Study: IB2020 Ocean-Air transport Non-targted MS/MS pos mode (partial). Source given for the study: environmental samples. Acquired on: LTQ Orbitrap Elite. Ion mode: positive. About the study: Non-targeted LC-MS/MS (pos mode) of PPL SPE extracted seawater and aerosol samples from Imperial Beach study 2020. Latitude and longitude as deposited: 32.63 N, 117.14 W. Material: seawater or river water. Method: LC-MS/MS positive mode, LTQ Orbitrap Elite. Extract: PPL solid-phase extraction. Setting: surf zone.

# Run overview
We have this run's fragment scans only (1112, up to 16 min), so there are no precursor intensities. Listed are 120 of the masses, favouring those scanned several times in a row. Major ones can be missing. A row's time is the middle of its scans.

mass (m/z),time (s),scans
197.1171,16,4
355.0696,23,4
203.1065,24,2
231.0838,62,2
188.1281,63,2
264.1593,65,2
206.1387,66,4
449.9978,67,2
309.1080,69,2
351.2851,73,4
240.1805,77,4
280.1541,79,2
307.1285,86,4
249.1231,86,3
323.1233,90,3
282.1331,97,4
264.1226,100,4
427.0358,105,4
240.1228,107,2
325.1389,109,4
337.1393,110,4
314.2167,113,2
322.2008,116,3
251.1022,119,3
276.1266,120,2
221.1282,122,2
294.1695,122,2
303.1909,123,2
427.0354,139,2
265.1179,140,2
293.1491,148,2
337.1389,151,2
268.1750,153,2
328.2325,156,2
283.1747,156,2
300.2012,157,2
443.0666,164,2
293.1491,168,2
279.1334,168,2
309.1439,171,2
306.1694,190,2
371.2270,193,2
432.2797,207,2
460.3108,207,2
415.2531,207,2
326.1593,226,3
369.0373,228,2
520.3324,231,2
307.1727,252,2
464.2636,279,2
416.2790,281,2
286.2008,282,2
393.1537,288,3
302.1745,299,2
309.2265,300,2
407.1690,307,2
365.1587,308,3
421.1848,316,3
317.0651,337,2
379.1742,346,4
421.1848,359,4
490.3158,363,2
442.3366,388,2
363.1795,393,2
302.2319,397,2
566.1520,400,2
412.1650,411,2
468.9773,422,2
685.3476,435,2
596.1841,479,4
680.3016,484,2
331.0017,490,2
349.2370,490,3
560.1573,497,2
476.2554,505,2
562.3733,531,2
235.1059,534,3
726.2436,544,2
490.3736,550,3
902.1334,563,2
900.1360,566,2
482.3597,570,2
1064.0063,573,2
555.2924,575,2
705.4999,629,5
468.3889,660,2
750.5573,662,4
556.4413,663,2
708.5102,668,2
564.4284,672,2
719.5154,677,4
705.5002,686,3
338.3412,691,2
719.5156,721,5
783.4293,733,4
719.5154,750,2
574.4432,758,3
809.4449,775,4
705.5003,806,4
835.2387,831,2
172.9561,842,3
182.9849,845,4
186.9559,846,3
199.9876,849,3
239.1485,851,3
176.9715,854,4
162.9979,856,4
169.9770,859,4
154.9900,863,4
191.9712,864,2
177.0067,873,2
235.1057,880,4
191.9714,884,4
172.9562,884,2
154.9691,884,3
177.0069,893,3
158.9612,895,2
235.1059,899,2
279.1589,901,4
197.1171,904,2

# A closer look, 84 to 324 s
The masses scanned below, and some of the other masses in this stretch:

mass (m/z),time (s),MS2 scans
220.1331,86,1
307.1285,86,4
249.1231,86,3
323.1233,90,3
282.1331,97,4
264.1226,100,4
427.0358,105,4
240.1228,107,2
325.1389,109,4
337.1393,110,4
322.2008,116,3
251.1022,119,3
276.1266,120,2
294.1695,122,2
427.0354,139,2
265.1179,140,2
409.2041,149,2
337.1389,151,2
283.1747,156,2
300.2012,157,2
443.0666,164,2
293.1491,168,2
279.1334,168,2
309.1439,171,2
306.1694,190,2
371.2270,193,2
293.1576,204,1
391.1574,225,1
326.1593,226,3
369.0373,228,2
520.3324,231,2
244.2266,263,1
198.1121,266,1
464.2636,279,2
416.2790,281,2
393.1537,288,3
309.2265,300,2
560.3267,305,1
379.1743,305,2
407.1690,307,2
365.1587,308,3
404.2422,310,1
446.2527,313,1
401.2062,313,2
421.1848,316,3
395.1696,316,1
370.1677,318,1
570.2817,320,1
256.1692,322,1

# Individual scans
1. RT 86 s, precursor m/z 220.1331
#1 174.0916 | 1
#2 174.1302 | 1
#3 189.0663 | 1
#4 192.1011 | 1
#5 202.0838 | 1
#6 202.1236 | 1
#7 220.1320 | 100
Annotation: The ion is C13H18NO2+. A better scan would help confirm this.

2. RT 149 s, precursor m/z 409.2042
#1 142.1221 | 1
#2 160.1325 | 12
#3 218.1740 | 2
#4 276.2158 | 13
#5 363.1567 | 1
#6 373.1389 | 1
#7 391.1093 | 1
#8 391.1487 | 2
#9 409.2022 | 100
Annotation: The ion is C16H34NaO10+. Another ion of the same compound would help confirm this.

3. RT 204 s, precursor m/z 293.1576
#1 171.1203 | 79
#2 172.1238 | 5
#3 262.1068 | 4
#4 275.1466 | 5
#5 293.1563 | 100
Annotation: Tentative formulas, best first: C12H22N4NaO3+, score 0.09. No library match.

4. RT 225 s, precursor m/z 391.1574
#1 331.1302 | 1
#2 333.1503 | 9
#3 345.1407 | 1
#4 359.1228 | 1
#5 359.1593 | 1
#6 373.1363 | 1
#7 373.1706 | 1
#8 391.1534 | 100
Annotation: Ion C15H28NaO10+, likely [M+Na]+ of C15H28O10; structure open. A better scan would help confirm this. Confidence 0.90.
Ranked candidates for C15H28O10 [M+Na]+: 0.35 COC(=O)COCCOCCOCCOCCOCCOCC(=O)O; 0.65 other
Peak assignments: m/z 333.1503 C13H26NaO8+ (C2H2O2 lost); m/z 391.1534 precursor

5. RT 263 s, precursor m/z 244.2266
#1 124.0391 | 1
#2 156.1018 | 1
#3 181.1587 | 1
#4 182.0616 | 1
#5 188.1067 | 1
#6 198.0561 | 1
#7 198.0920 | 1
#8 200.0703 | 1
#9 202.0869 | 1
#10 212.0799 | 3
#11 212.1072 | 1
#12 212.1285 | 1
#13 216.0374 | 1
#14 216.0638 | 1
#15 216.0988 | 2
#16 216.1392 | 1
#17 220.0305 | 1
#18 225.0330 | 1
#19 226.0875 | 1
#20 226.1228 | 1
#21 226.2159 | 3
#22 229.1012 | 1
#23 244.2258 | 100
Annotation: Ion C14H30NO2+, likely [M+H]+ of C14H29NO2; structure open.

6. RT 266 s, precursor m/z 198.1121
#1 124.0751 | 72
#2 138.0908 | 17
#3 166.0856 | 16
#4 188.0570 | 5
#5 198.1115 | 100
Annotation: Ion C10H16NO3+, likely [M+H]+ of C10H15NO3; structure open. Confidence 0.73.
Peak assignments: m/z 124.0751 C7H10NO+ (C3H6O2 lost); m/z 138.0908 C8H12NO+ (C2H4O2 lost); m/z 166.0856 C9H12NO2+ (CH4O lost); m/z 198.1115 precursor

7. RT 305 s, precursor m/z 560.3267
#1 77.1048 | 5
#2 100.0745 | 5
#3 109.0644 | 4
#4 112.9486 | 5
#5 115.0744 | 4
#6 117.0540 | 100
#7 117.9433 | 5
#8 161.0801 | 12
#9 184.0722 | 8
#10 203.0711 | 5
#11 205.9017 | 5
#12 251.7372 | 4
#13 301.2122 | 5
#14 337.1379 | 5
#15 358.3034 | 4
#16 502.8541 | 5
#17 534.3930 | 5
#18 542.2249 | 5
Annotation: Ion C24H50NO13+, likely [M+NH4]+ of C24H46O13; structure open. A better scan would help confirm this. Confidence 0.92.
Ranked candidates for C24H46O13 [M+NH4]+: 0.09 CCOC(=O)CCOCCOCCOCCOCCOCCOCCOCCOCCOCC(=O)OC; 0.04 COC(=O)CCCOCCOCCOCCOCCOCCOCCOCCOCCOCC(=O)OC (in silico); 0.03 COC(=O)COCCOCCOCCOCCOCCOCCOCCOCCOCCOCC(C)=O (in silico); 0.84 other
Peak assignments: m/z 109.0644 C7H9O+; m/z 115.0744 C6H11O2+; m/z 117.0540 C5H9O3+; m/z 161.0801 C7H13O4+

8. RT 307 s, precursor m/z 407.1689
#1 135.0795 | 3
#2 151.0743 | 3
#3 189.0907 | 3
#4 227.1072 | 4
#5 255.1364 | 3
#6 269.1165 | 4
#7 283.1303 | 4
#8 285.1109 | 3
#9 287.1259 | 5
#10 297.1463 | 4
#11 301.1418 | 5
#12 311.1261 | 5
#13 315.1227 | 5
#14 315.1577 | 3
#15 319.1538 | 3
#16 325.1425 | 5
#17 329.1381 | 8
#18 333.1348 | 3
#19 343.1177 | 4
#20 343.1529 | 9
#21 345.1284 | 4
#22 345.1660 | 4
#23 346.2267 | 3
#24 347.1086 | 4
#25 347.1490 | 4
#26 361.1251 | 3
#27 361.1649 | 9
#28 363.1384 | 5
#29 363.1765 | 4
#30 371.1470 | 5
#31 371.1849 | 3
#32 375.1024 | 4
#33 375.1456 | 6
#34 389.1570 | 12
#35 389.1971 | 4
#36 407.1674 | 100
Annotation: Ion C21H27O8+, likely [M+H]+ of C21H26O8; structure open.

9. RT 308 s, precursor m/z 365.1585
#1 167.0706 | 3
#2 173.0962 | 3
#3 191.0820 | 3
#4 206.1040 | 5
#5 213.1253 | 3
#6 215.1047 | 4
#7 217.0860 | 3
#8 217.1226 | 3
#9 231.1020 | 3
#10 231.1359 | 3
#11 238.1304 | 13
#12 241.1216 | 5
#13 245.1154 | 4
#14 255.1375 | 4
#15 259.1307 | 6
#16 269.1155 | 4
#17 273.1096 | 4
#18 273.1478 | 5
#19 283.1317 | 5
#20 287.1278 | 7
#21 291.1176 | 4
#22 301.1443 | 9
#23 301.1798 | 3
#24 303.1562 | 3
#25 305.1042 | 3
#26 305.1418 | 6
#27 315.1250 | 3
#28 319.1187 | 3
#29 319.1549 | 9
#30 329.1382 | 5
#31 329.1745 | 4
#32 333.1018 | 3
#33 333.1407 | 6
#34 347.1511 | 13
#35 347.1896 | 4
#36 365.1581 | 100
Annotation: The ion is C19H25O7+. A better scan would help confirm this.

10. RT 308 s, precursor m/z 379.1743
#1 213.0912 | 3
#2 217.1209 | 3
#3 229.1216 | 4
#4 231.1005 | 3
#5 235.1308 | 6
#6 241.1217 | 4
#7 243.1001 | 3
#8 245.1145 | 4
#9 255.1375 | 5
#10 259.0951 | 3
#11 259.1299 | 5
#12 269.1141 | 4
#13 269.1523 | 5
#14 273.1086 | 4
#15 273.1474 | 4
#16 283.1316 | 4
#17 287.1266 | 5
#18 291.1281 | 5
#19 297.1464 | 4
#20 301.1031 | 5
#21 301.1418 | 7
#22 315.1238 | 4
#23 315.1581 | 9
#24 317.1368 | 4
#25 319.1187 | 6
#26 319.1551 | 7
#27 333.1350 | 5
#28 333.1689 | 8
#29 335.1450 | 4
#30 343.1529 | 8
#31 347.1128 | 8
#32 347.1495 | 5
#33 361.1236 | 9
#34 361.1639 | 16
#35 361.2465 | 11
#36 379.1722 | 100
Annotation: Ion C20H27O7+, likely [M+H]+ of C20H26O7; structure open.

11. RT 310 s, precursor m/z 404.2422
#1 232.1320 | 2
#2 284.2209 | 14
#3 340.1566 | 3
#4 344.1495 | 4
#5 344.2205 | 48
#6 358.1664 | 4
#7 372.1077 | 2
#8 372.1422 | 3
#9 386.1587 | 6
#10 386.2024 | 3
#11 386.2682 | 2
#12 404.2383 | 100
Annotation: Losses from the precursor: C2H4O2 to 344.2205. Tentative formulas, best first: C23H34NO5+, score 0.21. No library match.

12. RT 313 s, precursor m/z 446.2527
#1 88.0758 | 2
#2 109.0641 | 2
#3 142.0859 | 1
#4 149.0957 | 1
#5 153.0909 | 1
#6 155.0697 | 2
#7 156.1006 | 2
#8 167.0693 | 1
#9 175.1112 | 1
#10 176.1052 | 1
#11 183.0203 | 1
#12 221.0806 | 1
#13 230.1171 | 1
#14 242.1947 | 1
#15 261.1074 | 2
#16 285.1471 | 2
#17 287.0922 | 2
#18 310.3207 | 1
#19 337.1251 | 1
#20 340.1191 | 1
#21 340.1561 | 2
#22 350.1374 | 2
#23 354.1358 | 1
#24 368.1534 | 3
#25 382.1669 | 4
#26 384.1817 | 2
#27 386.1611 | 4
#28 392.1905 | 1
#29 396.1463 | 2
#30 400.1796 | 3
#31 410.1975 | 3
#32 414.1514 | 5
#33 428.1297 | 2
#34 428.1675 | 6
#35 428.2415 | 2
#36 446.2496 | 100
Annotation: Ion formula probably C25H36NO6+. A better scan would help confirm this.

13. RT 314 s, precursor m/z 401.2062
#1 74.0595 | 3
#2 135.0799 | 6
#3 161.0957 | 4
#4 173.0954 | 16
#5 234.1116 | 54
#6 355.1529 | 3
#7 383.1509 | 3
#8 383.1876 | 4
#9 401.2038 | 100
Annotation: Ion C22H29N2O5+, likely [M+H]+ of C22H28N2O5; structure open. A better scan would help confirm this. Confidence 0.82.
Ranked candidates for C22H28N2O5 [M+H]+: 0.16 CC(Cc1ccc(OCC2CNC(=O)O2)cc1)NCC(O)COc1ccccc1 (in silico); 0.84 other
Peak assignments: m/z 74.0595 C3H8NO+; m/z 135.0799 C9H11O+; m/z 161.0957 C11H13O+; m/z 173.0954 C12H13O+; m/z 234.1116 C13H16NO3+; m/z 355.1529 C21H23O5+ (CH6N2 lost); m/z 401.2038 precursor

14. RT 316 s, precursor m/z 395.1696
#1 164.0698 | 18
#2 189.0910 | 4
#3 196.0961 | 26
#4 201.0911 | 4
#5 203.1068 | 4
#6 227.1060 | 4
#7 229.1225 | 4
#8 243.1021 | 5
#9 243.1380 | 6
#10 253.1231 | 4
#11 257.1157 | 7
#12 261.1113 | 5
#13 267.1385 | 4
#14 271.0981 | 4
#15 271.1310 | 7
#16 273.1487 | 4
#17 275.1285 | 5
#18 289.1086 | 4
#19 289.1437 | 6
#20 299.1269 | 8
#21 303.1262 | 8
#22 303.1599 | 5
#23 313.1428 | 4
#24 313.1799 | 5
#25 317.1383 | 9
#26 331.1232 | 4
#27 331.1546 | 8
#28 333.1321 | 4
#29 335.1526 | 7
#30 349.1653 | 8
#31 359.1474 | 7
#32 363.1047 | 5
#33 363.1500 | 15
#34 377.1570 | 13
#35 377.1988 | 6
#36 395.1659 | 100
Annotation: Ion C20H27O8+, likely [M+H]+ of C20H26O8; structure open.

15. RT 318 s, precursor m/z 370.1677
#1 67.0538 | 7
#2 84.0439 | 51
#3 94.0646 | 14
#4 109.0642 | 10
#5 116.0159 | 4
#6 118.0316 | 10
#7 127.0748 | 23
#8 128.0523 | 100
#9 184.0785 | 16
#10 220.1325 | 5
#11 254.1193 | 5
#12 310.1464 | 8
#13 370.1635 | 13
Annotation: Ion C18H28NO5S+, likely [M+H]+ of C18H27NO5S; structure open. Confidence 0.84.
Peak assignments: m/z 67.0538 C5H7+; m/z 84.0439 C4H6NO+; m/z 94.0646 C6H8N+; m/z 109.0642 C7H9O+; m/z 116.0159 C4H6NOS+; m/z 118.0316 C4H8NOS+; m/z 127.0748 C7H11O2+; m/z 128.0523 C6H10NS+; m/z 184.0785 C9H14NOS+; m/z 220.1325 C13H18NO2+; m/z 254.1193 C13H20NO2S+; m/z 310.1464 C16H24NO3S+ (C2H4O2 lost); m/z 370.1635 precursor

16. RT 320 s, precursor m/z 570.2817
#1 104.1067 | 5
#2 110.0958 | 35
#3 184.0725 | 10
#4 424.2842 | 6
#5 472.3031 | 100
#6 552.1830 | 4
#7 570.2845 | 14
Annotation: Losses from the precursor: H3PO4 to 472.3031. Low-mass fragments fit 110.0958 C7H12N+. No formula scored well. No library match.

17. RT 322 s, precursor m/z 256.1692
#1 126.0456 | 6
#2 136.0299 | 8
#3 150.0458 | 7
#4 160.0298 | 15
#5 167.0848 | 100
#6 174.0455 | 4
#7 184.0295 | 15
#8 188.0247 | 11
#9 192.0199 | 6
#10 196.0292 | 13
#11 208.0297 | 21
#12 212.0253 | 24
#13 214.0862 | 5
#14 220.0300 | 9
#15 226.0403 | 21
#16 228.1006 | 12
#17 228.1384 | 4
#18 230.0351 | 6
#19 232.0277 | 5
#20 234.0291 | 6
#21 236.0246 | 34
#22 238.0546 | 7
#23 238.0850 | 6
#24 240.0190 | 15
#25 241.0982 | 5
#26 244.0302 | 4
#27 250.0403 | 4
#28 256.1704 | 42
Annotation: Ion formula probably C17H22NO+.

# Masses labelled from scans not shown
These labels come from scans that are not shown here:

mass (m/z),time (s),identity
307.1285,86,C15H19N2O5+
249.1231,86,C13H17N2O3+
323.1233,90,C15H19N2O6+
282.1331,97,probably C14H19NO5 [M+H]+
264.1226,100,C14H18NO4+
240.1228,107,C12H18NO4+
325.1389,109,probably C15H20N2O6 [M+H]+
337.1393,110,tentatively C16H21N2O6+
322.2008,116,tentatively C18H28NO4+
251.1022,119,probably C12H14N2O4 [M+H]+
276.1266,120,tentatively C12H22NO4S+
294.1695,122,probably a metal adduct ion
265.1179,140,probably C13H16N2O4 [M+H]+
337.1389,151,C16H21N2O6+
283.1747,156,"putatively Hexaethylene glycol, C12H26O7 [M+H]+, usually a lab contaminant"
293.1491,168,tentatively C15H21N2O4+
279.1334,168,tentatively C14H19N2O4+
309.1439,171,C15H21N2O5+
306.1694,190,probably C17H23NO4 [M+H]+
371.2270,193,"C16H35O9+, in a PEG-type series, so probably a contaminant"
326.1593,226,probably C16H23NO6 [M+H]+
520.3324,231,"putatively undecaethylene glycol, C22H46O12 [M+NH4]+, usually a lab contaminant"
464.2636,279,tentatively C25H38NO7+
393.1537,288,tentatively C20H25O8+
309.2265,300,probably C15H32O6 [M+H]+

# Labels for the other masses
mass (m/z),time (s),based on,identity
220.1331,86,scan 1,probably C13H18NO2+
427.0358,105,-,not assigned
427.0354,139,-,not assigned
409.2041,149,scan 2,probably C16H34NaO10+
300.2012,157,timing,"probably [M+NH4]+ of the molecule that gives 283.1747 (putatively Hexaethylene glycol), usually a lab contaminant"
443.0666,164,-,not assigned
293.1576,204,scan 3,not assigned
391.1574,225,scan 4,probably C15H28O10 [M+Na]+
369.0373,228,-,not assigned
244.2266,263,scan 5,probably C14H29NO2 [M+H]+
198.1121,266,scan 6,probably C10H15NO3 [M+H]+
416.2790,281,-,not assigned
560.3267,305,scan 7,probably C24H46O13 [M+NH4]+
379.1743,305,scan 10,probably C20H26O7 [M+H]+
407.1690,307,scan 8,probably C21H26O8 [M+H]+
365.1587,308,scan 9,probably C19H25O7+
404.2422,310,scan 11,not assigned
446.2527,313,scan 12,tentatively C25H36NO6+
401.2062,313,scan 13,probably C22H28N2O5 [M+H]+
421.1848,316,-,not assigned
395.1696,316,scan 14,probably C20H26O8 [M+H]+
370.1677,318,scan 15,probably C18H27NO5S [M+H]+
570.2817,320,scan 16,not assigned
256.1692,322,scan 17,tentatively C17H22NO+

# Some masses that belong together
- At 156 s, 2 masses probably come from one molecule, putatively Hexaethylene glycol (C12H26O7), usually a lab contaminant: 283.1747 [M+H]+ and 300.2012 [M+NH4]+.